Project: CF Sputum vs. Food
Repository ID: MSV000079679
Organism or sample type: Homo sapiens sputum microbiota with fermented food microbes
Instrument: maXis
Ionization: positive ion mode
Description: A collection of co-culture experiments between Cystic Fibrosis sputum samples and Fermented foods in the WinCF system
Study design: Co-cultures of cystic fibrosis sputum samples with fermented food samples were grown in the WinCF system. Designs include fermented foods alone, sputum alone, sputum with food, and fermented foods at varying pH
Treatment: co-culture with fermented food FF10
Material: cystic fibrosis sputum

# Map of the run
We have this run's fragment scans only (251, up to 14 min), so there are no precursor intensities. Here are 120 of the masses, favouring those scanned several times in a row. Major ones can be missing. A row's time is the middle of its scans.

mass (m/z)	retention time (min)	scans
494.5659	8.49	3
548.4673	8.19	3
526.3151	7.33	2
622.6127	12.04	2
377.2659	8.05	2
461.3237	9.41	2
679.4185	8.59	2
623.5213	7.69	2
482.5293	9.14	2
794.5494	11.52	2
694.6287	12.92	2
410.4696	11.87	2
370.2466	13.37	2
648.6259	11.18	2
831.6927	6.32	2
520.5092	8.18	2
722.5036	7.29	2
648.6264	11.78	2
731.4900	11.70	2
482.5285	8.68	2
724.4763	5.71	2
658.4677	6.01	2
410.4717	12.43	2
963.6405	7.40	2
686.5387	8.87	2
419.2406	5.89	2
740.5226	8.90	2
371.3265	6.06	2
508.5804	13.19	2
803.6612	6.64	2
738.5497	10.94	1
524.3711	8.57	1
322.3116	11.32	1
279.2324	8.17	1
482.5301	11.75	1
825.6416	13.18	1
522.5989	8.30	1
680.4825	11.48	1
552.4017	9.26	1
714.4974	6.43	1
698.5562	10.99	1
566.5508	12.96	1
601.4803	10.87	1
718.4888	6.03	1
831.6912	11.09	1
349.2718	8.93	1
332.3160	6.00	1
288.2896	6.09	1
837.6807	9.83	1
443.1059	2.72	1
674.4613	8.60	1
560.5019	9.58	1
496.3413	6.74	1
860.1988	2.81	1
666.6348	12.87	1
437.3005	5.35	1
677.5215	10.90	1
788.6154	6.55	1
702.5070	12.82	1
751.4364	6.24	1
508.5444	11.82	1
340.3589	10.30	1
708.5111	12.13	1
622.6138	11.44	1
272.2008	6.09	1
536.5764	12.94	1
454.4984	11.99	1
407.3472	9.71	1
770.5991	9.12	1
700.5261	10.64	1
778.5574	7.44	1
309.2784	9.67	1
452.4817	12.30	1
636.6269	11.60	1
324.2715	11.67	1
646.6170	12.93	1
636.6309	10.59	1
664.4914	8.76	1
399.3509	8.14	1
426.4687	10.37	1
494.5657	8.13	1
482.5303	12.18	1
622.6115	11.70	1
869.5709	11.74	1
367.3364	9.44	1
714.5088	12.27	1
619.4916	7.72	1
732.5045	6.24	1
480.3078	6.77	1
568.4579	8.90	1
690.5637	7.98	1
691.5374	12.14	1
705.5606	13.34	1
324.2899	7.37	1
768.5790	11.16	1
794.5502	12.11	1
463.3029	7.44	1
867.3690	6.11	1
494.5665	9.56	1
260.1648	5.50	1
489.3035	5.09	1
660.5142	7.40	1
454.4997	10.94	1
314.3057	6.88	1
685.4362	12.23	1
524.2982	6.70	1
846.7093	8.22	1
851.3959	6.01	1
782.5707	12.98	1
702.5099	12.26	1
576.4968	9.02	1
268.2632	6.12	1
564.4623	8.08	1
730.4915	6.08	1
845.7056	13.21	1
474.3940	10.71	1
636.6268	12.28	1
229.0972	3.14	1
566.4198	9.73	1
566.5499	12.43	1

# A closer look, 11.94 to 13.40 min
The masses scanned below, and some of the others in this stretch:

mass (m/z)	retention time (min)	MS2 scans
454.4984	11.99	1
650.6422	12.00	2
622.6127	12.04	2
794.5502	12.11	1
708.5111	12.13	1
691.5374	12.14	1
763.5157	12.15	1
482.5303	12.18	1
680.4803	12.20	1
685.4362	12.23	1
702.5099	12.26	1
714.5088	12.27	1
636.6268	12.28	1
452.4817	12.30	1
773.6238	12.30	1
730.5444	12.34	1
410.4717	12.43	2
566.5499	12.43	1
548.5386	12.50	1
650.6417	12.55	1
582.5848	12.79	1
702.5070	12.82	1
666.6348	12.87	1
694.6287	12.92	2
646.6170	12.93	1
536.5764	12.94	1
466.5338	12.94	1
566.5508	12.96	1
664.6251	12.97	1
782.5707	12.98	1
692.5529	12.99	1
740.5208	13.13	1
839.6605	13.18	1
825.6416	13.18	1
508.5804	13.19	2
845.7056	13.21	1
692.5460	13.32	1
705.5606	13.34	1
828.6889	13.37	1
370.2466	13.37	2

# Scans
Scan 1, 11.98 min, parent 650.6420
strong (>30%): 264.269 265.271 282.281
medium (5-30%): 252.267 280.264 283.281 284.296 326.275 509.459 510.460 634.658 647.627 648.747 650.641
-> [M+H]+ of Cer 18:1;O2/24:0, C42H83NO3 (rule-based lipid annotation).
Peak formulas, by exact mass: 650.641 = precursor | 284.296 = C18H38NO+ | 282.281 = C18H36NO+ | 280.264 = C18H34NO+ | 264.269 = C18H34N+

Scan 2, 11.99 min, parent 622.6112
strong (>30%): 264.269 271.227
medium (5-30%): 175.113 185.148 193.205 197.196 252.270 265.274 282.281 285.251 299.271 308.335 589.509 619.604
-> Fragments are those of a ceramide. Mass fits Cer 18:1;O2/22:0, C40H79NO3, as [M+H]+.
Peak formulas, by exact mass: 282.281 = C18H36NO+ | 271.227 = C16H31O3+ | 264.269 = C18H34N+ | 175.113 = C12H15O+

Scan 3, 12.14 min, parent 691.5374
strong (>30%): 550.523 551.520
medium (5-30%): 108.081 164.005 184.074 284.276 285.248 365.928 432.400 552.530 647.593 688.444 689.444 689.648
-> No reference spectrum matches. No confident formula. Fragments with one fitting formula: 108.081 C7H10N+.

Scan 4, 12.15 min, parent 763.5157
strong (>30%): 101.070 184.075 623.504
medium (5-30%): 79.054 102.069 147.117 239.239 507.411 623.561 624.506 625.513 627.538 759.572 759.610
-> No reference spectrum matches. No confident formula. Fragments with one fitting formula: 147.117 C11H15+, 79.054 C6H7+.

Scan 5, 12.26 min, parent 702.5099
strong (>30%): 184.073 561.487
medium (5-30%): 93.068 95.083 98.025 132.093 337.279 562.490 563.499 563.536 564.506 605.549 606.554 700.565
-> Best ion formula, uncertain: C38H73NO8P+. (p = 0.57).
Peak formulas, by exact mass: 561.487 = C36H65O4+ | 98.025 = C4H4NO2+

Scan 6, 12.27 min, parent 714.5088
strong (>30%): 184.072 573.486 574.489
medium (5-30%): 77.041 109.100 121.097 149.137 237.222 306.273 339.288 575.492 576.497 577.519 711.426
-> Composition C39H73NO8P+; not identified further. (p = 0.97). Likely class: Glycerophospholipids.
Peak formulas, by exact mass: 577.519 = C37H69O4+ | 576.497 = C36H66NO4+ | 573.486 = C37H65O4+ | 237.222 = C16H29O+

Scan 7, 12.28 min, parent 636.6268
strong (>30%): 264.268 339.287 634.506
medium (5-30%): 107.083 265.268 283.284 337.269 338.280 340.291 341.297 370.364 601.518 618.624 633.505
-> Lipid: Cer 18:1;O2/23:0 (C41H81NO3, [M+H]+). Double-bond positions are not determined.
Peak formulas, by exact mass: 264.268 = C18H34N+

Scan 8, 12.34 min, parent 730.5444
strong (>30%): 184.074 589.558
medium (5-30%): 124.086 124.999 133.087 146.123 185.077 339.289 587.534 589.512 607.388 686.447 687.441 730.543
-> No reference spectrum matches. No confident formula. Fragments with one fitting formula: 133.087 C6H13O3+, 124.086 C6H10N3+.

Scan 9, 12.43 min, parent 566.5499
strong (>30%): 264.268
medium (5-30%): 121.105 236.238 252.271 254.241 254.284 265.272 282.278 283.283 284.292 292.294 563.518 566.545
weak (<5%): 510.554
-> ceramide; Cer 18:1;O2/18:0; C36H71NO3; [M+H]+. Double-bond positions are not determined.
Peak formulas, by exact mass: 566.545 = precursor | 264.268 = C18H34N+ | 254.284 = C17H36N+ | 236.238 = C16H30N+

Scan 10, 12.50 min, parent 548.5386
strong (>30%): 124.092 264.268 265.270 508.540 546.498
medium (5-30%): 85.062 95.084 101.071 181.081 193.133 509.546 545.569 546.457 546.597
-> Cer 18:1;O2/18:0, C36H71NO3, [M+H-H2O]+; ceramide by its class-specific fragments.
Peak formulas, by exact mass: 264.268 = C18H34N+

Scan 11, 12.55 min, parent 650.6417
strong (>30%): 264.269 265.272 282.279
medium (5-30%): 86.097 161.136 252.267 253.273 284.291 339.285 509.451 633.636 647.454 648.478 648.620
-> Lipid: Cer 18:1;O2/24:0 (C42H83NO3, [M+H]+). Double-bond positions are not determined.
Peak formulas, by exact mass: 282.279 = C18H36NO+ | 264.269 = C18H34N+

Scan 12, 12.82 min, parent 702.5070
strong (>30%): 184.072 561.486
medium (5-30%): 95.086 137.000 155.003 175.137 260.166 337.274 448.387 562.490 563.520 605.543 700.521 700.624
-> Composition C38H73NO8P+; not identified further.

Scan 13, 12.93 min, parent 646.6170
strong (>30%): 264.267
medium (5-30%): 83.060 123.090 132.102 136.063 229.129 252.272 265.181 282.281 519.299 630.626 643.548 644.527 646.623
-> The fragments point to ceramide: Cer 18:1;O2/24:2, C42H79NO3, [M+H]+.
Peak formulas, by exact mass: 282.281 = C18H36NO+ | 265.181 = C16H25O3+ | 132.102 = C6H14NO2+

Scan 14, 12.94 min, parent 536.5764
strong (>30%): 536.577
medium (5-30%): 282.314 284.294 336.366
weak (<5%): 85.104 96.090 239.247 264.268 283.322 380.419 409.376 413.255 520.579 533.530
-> Best ion formula, uncertain: C36H74NO+.

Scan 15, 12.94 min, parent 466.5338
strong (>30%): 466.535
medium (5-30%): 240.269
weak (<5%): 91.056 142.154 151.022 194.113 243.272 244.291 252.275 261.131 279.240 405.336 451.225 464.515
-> Best ion formula, uncertain: C32H68N+.

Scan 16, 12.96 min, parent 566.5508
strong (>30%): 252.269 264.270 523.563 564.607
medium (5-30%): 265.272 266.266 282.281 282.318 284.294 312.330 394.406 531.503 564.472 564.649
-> Level 3: Cer 18:1;O2/18:0 | C36H71NO3 | [M+H]+.
Peak formulas, by exact mass: 394.406 = C26H52NO+ | 284.294 = C18H38NO+ | 282.281 = C18H36NO+ | 264.270 = C18H34N+ | 252.269 = C17H34N+

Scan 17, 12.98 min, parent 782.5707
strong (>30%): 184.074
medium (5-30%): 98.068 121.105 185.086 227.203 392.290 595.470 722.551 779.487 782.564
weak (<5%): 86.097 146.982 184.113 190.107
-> Likely formula C44H80NO8P ([M+H]+, ion C44H81NO8P+). (p = 0.74).
Peak formulas, by exact mass: 782.564 = precursor | 722.551 = C42H77NO6P+ (C2H4O2 lost) | 595.470 = C32H68O7P+ | 190.107 = C8H16NO4+ | 184.113 = C13H14N+ | 86.097 = C5H12N+

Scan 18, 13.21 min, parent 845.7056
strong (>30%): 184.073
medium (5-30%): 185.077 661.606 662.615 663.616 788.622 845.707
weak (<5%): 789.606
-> Best ion formula, uncertain: C48H98N2O7P+. This scan alone may not settle the call. (p = 0.72).
Peak formulas, by exact mass: 845.707 = precursor | 663.616 = C38H84N2O4P+

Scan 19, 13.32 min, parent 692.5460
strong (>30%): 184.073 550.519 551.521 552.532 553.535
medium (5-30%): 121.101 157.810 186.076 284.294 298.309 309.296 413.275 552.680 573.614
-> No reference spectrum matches. No confident formula. Fragments with one fitting formula: 121.101 C9H13+.

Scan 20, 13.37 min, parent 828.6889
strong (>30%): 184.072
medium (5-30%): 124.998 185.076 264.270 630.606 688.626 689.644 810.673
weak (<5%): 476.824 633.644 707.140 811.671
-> Lipid: PC O-40:2 (C48H94NO7P, [M+H]+). Only the total of carbons and double bonds is known.
Peak formulas, by exact mass: 810.673 = C48H93NO6P+ (H2O lost) | 689.644 = C45H85O4+ | 688.626 = C44H82NO4+ | 264.270 = C18H34N+

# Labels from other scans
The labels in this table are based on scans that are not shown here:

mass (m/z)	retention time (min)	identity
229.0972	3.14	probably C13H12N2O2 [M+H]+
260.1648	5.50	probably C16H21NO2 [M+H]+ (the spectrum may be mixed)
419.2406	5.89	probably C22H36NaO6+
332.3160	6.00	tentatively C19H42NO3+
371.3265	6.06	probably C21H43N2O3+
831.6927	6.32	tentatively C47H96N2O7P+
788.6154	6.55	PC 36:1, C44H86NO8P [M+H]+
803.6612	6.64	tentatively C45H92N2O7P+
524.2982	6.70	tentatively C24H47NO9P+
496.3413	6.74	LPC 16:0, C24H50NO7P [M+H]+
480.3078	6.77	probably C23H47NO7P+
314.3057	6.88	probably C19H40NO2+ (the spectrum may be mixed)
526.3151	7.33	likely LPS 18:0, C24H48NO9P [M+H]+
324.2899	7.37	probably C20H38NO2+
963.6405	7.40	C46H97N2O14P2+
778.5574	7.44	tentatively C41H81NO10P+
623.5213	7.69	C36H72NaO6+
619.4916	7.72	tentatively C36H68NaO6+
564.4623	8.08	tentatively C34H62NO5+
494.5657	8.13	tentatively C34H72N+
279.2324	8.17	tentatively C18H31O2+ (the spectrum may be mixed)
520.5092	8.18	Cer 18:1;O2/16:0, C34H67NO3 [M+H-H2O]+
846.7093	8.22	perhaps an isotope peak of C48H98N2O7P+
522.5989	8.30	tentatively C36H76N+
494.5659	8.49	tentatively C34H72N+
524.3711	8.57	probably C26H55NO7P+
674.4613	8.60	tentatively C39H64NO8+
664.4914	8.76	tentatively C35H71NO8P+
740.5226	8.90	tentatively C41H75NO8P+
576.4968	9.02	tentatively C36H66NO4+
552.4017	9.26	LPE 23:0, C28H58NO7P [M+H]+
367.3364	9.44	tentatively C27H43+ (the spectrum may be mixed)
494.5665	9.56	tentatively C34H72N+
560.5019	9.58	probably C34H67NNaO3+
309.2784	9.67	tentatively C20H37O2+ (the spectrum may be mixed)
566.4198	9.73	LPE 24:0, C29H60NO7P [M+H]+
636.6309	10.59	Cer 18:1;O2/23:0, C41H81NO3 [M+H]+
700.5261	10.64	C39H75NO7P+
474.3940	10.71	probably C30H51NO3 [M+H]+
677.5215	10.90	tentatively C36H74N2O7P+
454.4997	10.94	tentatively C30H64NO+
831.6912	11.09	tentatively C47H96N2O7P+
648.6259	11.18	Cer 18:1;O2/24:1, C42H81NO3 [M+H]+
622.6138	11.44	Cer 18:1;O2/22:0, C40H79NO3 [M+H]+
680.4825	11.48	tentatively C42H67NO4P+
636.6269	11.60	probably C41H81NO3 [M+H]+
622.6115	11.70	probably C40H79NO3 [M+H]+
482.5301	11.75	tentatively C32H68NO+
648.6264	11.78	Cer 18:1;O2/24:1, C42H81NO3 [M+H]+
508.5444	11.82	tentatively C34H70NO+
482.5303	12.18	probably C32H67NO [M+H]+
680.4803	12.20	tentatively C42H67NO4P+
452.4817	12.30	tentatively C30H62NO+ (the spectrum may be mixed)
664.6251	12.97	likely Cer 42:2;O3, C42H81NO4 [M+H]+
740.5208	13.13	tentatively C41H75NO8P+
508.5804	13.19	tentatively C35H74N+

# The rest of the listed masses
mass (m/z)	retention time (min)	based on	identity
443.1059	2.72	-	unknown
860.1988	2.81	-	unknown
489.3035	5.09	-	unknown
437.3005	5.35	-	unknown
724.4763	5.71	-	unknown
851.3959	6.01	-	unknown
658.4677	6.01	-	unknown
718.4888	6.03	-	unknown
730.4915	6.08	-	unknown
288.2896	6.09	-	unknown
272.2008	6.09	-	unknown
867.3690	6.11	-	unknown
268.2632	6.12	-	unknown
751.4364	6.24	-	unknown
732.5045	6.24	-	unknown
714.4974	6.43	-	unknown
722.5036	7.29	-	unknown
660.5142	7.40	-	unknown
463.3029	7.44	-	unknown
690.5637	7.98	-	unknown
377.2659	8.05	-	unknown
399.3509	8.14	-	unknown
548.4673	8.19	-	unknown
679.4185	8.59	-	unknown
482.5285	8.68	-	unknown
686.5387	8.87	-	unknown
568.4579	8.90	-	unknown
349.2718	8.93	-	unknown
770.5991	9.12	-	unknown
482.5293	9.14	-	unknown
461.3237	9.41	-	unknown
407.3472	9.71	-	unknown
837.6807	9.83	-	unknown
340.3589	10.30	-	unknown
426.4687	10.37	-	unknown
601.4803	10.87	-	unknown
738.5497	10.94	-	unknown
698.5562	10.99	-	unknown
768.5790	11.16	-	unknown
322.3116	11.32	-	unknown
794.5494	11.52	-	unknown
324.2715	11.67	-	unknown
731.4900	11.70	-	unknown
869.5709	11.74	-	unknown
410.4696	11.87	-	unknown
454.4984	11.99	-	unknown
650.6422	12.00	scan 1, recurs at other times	Cer 18:1;O2/24:0, C42H83NO3 [M+H]+ (perhaps background, or a peak's tail)
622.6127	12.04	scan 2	Cer 18:1;O2/22:0, C40H79NO3 [M+H]+
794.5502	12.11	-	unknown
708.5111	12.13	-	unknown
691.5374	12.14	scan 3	unknown
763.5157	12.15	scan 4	unknown
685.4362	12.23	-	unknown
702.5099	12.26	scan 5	tentatively C38H73NO8P+
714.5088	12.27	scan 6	C39H73NO8P+
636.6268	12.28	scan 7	Cer 18:1;O2/23:0, C41H81NO3 [M+H]+
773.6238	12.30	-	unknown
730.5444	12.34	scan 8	unknown
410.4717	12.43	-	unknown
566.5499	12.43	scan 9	Cer 18:1;O2/18:0, C36H71NO3 [M+H]+
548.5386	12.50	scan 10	Cer 18:1;O2/18:0, C36H71NO3 [M+H-H2O]+
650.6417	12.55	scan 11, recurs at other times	Cer 18:1;O2/24:0, C42H83NO3 [M+H]+ (perhaps background, or a peak's tail)
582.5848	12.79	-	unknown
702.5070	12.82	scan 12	probably C38H73NO8P+
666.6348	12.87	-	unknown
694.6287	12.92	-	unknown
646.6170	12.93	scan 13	Cer 18:1;O2/24:2, C42H79NO3 [M+H]+
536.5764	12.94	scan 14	tentatively C36H74NO+
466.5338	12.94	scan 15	tentatively C32H68N+
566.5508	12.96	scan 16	Cer 18:1;O2/18:0, C36H71NO3 [M+H]+
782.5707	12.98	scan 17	probably C44H80NO8P [M+H]+
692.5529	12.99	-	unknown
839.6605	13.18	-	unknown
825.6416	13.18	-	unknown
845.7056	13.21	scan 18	tentatively C48H98N2O7P+
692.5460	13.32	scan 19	unknown
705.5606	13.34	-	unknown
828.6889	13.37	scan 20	PC O-40:2, C48H94NO7P [M+H]+
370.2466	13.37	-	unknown